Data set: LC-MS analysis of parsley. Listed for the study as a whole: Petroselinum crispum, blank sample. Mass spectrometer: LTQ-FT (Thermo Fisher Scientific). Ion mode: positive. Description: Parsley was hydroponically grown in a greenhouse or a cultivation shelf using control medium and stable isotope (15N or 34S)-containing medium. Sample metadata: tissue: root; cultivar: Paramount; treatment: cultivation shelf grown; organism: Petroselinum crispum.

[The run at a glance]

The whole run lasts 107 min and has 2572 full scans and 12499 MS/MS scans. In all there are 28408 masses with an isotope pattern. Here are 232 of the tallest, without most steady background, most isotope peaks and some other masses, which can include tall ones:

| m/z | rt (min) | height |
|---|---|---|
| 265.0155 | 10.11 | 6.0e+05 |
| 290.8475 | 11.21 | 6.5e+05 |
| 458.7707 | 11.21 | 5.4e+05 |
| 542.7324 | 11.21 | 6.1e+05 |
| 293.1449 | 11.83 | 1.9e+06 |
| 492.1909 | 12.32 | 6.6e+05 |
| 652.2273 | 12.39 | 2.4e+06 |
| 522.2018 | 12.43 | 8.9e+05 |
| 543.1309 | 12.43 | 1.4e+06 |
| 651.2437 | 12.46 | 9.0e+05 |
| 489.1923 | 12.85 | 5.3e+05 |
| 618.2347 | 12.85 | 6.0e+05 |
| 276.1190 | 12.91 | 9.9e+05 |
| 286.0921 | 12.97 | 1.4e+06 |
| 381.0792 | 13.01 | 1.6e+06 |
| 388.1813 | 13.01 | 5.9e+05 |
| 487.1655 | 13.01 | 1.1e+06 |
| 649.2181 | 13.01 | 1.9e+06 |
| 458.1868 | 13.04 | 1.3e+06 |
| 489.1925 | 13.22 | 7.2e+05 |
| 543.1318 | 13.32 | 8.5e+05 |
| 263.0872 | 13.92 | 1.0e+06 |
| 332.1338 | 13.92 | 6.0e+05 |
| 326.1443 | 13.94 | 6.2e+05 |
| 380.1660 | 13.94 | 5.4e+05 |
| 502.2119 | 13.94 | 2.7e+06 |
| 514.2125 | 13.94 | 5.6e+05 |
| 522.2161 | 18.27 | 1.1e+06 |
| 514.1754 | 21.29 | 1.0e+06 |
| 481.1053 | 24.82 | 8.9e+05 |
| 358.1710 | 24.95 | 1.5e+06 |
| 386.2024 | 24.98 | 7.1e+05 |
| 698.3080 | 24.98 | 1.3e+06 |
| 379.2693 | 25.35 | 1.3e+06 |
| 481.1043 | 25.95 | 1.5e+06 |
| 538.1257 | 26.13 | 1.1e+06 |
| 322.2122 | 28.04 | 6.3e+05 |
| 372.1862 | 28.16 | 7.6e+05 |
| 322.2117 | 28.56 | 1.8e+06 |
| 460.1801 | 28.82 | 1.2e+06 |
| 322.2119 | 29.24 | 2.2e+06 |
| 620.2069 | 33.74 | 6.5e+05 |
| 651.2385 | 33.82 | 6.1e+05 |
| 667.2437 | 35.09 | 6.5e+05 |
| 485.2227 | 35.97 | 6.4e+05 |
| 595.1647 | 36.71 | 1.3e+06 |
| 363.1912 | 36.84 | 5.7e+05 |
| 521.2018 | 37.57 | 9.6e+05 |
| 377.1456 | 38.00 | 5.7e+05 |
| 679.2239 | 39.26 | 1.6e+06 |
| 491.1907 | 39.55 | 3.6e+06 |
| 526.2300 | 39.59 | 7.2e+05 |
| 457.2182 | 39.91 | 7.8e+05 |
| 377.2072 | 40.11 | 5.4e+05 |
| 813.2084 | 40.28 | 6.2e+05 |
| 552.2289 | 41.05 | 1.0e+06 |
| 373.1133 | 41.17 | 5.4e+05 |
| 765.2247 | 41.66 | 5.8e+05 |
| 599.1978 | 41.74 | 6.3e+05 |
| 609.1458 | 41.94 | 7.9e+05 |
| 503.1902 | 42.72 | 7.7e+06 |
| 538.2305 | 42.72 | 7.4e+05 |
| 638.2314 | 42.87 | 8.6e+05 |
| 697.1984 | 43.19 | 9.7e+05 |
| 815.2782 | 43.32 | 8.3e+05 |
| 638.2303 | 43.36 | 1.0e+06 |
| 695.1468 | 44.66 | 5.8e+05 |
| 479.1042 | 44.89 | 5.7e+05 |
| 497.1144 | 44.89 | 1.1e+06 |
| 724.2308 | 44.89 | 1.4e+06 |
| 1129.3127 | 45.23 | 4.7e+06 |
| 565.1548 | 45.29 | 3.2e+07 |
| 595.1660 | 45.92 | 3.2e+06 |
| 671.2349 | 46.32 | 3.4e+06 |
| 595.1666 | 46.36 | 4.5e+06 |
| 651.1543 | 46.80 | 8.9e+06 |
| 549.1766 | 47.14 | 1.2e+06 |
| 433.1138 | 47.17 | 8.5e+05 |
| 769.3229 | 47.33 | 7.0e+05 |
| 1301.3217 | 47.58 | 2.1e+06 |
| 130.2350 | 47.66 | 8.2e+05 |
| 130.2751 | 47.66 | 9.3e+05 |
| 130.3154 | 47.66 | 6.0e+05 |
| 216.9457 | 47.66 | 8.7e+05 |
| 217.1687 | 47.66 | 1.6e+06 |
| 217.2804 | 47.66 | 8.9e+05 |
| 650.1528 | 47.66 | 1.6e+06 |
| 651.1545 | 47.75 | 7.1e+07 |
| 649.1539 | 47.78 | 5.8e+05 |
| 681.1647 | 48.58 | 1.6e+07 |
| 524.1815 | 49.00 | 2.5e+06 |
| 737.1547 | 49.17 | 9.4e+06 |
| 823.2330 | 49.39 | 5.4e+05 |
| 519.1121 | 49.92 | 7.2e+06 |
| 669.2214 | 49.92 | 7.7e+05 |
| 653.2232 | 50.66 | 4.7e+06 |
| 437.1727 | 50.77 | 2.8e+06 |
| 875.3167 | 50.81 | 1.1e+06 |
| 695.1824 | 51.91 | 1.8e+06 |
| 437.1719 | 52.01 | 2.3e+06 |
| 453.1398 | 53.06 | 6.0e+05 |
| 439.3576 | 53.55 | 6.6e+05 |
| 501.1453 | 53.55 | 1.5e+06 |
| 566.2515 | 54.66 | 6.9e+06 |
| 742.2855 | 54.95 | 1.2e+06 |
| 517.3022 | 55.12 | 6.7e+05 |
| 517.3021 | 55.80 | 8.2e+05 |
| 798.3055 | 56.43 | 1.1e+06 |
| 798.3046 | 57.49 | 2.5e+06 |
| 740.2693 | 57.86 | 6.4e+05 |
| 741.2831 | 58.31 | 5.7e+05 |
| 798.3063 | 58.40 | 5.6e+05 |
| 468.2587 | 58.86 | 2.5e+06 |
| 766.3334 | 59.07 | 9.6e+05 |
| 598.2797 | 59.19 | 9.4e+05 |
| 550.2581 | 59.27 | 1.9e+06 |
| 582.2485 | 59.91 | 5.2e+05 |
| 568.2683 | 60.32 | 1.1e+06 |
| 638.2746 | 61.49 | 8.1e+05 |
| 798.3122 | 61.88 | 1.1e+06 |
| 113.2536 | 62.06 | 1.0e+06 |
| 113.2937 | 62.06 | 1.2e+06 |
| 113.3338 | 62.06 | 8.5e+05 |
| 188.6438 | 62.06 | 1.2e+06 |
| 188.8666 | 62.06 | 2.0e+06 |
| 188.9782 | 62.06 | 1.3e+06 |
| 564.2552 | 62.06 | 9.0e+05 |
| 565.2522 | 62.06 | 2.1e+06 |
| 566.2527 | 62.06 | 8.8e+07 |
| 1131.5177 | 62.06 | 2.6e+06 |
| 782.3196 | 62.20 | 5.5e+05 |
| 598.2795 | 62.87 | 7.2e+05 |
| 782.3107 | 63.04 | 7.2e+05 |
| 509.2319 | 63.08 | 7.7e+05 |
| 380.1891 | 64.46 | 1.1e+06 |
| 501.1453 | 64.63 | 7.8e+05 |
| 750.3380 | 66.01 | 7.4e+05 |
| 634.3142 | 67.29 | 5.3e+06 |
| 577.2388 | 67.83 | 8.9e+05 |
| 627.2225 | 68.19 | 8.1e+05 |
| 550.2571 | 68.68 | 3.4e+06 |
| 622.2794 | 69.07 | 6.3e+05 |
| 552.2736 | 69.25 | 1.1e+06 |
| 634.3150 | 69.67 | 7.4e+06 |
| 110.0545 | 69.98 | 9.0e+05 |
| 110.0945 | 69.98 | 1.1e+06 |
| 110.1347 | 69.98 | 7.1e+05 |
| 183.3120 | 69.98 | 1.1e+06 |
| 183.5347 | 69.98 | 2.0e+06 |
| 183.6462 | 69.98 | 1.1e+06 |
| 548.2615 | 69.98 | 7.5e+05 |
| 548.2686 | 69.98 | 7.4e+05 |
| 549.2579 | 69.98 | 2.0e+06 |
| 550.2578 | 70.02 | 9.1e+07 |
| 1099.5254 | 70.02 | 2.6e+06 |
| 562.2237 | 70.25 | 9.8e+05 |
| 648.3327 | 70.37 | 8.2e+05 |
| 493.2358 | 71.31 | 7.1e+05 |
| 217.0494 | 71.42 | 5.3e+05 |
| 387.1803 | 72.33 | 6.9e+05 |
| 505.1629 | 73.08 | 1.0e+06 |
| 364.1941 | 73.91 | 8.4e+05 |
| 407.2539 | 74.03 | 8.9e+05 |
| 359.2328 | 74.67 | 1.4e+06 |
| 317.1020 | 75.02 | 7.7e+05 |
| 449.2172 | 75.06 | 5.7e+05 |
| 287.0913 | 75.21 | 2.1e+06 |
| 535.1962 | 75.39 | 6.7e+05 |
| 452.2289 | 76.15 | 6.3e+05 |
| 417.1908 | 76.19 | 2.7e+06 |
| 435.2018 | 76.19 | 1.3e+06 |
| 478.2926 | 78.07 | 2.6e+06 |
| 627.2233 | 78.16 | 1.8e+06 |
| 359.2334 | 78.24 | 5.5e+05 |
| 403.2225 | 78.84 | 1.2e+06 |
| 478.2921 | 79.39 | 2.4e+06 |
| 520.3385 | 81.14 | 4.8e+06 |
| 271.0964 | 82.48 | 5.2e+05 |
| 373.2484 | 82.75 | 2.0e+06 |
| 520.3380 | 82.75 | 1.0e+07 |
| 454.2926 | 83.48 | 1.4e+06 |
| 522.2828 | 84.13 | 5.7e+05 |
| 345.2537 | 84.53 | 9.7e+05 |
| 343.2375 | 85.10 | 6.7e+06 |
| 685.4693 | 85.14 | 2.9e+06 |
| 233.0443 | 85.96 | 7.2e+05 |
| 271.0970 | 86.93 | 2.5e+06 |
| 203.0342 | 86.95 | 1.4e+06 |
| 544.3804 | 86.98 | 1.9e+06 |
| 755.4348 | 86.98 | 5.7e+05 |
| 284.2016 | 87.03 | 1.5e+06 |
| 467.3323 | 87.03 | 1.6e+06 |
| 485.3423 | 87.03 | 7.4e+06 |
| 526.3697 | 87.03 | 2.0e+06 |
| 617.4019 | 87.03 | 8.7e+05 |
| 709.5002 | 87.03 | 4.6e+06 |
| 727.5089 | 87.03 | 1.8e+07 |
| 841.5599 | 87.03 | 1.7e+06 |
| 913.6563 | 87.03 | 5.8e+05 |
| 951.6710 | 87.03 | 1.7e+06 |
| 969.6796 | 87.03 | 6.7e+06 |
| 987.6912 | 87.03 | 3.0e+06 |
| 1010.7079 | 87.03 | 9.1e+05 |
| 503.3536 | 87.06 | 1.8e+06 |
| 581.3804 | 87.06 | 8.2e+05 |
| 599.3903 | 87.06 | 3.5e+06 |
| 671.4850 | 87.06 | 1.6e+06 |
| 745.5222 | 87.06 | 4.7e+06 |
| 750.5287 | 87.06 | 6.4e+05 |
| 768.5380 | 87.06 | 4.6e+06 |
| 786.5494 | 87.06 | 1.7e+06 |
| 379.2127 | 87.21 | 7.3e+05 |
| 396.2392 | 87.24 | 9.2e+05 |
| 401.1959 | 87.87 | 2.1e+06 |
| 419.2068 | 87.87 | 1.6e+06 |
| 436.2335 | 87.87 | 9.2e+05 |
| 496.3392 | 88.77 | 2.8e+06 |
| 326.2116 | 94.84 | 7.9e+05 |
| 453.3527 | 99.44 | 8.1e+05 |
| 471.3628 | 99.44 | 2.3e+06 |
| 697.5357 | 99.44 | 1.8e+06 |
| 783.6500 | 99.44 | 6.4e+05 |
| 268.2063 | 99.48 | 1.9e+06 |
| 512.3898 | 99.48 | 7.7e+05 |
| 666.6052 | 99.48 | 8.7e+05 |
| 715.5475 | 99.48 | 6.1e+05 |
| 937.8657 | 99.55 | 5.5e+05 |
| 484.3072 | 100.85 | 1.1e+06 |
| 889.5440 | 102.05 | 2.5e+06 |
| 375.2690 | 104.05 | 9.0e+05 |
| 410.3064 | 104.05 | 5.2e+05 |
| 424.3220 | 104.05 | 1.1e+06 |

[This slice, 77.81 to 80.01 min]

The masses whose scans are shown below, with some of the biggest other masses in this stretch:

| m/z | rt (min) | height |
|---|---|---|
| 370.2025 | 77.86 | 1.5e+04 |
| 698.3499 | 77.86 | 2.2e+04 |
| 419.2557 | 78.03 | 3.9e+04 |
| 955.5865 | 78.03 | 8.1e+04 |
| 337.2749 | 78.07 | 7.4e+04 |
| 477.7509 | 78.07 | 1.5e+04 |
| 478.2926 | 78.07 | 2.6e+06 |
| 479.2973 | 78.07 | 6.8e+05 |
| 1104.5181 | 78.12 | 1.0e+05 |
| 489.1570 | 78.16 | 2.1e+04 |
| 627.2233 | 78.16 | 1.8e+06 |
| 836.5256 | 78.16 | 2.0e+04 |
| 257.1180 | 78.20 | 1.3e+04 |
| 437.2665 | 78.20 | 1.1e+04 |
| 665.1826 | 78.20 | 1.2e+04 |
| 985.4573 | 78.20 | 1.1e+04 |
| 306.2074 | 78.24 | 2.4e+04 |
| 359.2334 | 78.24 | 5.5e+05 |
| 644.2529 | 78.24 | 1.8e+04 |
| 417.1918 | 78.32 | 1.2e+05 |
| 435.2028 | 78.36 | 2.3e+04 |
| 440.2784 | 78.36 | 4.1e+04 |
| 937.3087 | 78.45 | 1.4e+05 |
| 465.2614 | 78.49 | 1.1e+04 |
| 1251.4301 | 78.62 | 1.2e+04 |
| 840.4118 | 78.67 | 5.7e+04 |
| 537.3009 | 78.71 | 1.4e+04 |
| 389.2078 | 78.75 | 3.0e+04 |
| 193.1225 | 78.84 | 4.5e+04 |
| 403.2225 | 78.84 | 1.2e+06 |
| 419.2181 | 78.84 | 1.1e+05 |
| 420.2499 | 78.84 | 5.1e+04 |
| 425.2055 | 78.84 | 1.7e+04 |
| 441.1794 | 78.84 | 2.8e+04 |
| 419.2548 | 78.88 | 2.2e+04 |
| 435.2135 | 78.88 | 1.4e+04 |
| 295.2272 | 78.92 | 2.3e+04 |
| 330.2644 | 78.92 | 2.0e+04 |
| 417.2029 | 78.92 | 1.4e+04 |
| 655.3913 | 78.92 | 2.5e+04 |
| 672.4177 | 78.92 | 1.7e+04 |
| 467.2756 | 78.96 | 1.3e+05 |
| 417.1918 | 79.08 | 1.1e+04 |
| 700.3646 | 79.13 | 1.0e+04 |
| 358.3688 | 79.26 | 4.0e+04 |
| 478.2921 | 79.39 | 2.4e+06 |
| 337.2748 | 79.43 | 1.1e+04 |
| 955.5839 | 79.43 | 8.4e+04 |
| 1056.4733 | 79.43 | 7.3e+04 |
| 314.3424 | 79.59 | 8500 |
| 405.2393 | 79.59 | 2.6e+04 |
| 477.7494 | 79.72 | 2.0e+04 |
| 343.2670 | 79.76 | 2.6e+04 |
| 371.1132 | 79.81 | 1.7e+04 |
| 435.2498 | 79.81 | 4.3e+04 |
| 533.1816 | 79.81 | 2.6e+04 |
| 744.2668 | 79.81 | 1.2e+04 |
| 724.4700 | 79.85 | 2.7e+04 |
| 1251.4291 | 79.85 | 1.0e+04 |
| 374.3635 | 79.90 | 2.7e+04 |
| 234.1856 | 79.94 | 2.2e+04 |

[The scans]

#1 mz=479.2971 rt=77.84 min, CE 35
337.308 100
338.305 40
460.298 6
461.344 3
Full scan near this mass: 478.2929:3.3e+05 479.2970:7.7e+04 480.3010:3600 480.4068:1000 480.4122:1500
Tentative composition C23H45NO7P+. What was isolated is the M+1 isotope of that ion.

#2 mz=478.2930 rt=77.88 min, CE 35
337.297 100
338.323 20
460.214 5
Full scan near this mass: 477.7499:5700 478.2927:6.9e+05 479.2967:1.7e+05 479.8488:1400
A weak lead: LPE 18:2, C23H44NO7P, [M+H]+. A better scan would help confirm this.

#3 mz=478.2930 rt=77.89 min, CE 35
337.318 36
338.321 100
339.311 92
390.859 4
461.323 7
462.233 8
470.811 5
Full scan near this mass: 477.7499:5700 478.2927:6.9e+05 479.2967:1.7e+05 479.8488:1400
Tentative composition C23H45NO7P+. A better scan would help confirm this.

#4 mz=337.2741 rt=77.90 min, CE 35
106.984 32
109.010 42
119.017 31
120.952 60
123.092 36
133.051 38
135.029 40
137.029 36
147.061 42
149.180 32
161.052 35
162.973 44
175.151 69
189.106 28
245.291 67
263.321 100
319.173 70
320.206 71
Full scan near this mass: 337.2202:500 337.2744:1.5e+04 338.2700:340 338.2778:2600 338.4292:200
No annotation.

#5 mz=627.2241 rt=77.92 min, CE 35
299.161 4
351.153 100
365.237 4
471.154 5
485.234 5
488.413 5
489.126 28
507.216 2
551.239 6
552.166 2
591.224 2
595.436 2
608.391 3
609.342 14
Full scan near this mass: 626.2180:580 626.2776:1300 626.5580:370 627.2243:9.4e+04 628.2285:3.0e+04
Tentative formulas, best first: C32H34F3N4O4S+ 0.24.

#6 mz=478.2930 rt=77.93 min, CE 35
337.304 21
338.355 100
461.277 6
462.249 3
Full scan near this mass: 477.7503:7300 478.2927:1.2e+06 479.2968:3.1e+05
Tentative composition C23H45NO7P+. A better scan would help confirm this. Some main peaks are unassigned, so the spectrum may be mixed.

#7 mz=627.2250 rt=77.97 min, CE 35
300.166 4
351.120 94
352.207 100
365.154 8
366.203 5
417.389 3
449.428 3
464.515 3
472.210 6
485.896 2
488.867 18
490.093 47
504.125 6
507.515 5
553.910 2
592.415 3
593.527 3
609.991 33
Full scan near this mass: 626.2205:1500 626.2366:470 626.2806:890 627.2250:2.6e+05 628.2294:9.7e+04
Not annotated.

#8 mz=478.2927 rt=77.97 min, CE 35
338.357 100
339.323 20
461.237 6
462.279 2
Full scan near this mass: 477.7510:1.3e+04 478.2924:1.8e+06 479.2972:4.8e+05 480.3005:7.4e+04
Tentative composition C23H45NO7P+. A better scan would help confirm this. Some main peaks are unassigned, so the spectrum may be mixed.

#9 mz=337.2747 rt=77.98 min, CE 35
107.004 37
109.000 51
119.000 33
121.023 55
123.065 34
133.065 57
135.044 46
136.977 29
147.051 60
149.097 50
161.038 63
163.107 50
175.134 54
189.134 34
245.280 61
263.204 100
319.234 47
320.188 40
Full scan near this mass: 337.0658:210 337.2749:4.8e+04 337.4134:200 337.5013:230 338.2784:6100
Not annotated.

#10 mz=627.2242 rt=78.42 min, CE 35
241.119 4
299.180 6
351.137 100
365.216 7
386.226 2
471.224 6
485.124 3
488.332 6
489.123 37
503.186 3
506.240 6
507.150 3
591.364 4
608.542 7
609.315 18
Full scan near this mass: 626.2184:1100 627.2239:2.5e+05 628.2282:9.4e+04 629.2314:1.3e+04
Tentative formulas, best first: C32H34F3N4O4S+ 0.21.

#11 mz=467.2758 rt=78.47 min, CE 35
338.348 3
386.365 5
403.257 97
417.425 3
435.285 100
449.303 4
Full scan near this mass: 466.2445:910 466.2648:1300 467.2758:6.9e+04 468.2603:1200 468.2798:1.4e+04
Tentative formulas, best first: C24H39N2O7+ 0.13.

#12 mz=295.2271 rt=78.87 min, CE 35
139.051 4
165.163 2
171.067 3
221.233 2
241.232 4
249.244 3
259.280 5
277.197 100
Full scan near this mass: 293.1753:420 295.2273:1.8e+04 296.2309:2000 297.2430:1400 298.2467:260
Tentative composition C18H31O3+. A better scan would help confirm this. Some main peaks are unassigned, so the spectrum may be mixed.

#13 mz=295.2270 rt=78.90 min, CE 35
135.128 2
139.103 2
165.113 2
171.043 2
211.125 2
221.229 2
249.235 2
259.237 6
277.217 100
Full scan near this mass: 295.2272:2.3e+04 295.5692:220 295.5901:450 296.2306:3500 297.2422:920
Tentative composition C18H31O3+.
Fragment ions:
- 277.217 = C18H29O2+ (H2O lost)

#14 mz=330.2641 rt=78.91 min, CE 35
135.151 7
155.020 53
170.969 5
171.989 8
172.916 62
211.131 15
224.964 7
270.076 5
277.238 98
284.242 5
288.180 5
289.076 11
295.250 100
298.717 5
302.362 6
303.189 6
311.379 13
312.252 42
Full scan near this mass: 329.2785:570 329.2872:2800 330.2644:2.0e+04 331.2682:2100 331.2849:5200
Composition C18H36NO4+; not identified further.
Fragment ions:
- 277.238 = C15H33O4+ (C3H3N lost)
- 312.252 = C18H34NO3+ (H2O lost)

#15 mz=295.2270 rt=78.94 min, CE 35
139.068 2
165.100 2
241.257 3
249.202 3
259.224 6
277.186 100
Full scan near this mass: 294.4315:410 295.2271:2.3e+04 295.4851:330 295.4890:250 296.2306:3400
Tentative composition C18H31O3+. A better scan would help confirm this. Some main peaks are unassigned, so the spectrum may be mixed.

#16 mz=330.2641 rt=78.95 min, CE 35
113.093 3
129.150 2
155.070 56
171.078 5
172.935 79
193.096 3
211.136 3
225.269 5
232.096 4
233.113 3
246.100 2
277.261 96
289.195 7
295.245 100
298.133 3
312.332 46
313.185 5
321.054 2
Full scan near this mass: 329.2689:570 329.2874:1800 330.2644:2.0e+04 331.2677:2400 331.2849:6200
Composition C18H36NO4+; not identified further. A better scan would help confirm this. Some main peaks are unassigned, so the spectrum may be mixed.

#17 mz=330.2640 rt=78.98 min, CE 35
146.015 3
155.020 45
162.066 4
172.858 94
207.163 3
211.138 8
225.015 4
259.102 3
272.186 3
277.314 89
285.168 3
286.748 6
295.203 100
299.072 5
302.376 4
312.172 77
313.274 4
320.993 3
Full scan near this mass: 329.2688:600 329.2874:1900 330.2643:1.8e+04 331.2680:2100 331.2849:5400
Tentative composition C18H36NO4+. Some main peaks are unassigned, so the spectrum may be mixed.

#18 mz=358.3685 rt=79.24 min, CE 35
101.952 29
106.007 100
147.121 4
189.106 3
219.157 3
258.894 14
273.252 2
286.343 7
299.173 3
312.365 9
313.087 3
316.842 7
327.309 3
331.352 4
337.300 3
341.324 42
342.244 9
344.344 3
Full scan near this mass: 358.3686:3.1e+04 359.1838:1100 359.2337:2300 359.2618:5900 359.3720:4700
Composition C22H48NO2+; not identified further. A better scan would help confirm this. Some main peaks are unassigned, so the spectrum may be mixed.

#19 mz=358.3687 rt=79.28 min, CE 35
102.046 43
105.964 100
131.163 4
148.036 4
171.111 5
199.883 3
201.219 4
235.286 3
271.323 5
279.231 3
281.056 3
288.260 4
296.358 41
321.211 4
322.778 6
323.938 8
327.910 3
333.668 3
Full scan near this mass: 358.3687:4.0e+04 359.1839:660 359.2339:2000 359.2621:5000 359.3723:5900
Composition C22H48NO2+; not identified further. A better scan would help confirm this. Some main peaks are unassigned, so the spectrum may be mixed.

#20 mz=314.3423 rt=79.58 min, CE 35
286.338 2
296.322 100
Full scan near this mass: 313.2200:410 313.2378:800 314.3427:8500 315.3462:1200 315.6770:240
Tentative composition C20H44NO+. A better scan would help confirm this. Some main peaks are unassigned, so the spectrum may be mixed.

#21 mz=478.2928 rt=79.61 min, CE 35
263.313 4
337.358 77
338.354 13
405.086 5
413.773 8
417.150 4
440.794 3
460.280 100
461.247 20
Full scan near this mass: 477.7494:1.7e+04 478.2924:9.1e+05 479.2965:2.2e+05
Tentative composition C23H45NO7P+. A better scan would help confirm this. Some main peaks are unassigned, so the spectrum may be mixed.

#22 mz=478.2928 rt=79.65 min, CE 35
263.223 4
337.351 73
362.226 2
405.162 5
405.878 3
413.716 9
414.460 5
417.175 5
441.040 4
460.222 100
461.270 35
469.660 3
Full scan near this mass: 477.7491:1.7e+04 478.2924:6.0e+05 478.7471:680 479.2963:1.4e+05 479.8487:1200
Tentative composition C23H45NO7P+. A better scan would help confirm this. Some main peaks are unassigned, so the spectrum may be mixed.

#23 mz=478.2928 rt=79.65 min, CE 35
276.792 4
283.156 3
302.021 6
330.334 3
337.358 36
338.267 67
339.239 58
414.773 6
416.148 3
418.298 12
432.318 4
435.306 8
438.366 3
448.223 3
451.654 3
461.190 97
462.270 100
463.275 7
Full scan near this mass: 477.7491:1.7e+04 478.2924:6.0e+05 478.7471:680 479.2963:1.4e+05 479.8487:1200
Tentative composition C23H45NO7P+. A better scan would help confirm this.

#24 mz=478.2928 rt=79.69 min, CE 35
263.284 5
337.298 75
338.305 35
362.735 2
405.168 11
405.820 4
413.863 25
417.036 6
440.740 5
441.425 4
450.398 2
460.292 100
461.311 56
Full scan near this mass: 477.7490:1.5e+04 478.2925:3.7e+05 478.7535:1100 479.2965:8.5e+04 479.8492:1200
Tentative composition C23H45NO7P+. A better scan would help confirm this. Some main peaks are unassigned, so the spectrum may be mixed.

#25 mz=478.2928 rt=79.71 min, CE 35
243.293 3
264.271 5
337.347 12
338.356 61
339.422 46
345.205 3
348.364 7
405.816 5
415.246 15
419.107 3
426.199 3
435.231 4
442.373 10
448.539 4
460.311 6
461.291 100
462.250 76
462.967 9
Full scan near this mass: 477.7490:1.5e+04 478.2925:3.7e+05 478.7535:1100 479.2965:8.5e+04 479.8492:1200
Tentative composition C23H45NO7P+. A better scan would help confirm this. Some main peaks are unassigned, so the spectrum may be mixed.

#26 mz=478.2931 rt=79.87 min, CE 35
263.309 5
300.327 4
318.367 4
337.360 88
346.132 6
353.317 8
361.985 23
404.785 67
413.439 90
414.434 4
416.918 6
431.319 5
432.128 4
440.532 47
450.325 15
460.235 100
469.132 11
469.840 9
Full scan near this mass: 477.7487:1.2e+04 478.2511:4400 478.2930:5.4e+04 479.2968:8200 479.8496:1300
Tentative composition C23H45NO7P+. A better scan would help confirm this. Some main peaks are unassigned, so the spectrum may be mixed.

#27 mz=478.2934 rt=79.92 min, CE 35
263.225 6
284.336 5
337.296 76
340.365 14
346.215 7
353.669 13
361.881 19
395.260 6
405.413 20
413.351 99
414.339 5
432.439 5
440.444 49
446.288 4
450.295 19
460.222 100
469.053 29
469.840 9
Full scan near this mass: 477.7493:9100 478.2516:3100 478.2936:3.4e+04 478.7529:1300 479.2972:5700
Tentative composition C23H45NO7P+. A better scan would help confirm this. Some main peaks are unassigned, so the spectrum may be mixed.

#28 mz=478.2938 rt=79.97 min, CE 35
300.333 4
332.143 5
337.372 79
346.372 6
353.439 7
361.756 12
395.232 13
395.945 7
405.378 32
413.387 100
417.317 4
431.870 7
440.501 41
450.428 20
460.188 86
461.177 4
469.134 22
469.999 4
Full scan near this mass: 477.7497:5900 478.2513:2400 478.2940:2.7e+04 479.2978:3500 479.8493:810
Tentative composition C23H45NO7P+. A better scan would help confirm this. Some main peaks are unassigned, so the spectrum may be mixed.

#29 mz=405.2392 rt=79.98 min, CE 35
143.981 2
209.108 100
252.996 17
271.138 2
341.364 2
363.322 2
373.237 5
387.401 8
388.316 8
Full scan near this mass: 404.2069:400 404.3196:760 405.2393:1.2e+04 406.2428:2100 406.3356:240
Tentative formulas, best first: C20H38O6P+ 0.12.

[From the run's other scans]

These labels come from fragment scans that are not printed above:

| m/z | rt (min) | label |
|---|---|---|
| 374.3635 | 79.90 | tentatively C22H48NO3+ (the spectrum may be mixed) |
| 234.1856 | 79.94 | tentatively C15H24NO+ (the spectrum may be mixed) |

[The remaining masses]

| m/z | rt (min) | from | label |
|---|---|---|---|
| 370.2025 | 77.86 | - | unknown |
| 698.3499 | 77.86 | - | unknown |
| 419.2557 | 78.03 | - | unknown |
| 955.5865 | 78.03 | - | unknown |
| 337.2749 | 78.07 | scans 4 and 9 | unknown |
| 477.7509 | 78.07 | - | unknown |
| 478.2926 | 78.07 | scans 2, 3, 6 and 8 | tentatively LPE 18:2, C23H44NO7P [M+H]+ |
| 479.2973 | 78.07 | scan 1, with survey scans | probably an isotope peak of 478.2926 |
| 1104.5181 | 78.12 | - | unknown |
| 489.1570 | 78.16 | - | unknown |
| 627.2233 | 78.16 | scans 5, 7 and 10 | unknown |
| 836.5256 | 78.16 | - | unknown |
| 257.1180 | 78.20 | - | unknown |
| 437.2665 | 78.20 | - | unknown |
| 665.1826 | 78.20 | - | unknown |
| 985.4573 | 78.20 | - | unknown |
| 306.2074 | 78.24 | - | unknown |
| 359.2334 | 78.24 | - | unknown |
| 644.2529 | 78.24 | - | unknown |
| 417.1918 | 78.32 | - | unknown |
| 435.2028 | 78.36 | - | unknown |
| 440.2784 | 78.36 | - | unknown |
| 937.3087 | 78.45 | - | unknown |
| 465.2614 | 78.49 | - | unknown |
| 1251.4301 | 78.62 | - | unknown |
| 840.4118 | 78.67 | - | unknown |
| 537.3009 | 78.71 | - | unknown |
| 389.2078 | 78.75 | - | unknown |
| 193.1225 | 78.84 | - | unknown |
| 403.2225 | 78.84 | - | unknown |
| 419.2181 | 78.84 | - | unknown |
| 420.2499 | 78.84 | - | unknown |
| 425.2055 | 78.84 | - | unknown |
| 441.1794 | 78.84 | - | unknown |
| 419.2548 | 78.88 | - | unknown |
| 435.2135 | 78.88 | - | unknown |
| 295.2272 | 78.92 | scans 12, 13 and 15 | tentatively C18H31O3+ (the spectrum may be mixed) |
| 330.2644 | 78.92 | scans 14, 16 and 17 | C18H36NO4+ |
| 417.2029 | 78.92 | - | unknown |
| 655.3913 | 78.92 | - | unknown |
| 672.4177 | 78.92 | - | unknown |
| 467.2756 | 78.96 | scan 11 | unknown |
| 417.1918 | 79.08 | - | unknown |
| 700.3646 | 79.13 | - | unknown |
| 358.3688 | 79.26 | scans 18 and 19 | probably C22H48NO2+ (the spectrum may be mixed) |
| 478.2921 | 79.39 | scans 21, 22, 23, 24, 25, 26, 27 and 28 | tentatively C23H45NO7P+ (the spectrum may be mixed) |
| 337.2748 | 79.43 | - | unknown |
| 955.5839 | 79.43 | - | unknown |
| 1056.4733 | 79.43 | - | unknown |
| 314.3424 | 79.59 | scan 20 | tentatively C20H44NO+ (the spectrum may be mixed) |
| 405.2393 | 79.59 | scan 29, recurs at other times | unknown (perhaps background, or a peak's tail) |
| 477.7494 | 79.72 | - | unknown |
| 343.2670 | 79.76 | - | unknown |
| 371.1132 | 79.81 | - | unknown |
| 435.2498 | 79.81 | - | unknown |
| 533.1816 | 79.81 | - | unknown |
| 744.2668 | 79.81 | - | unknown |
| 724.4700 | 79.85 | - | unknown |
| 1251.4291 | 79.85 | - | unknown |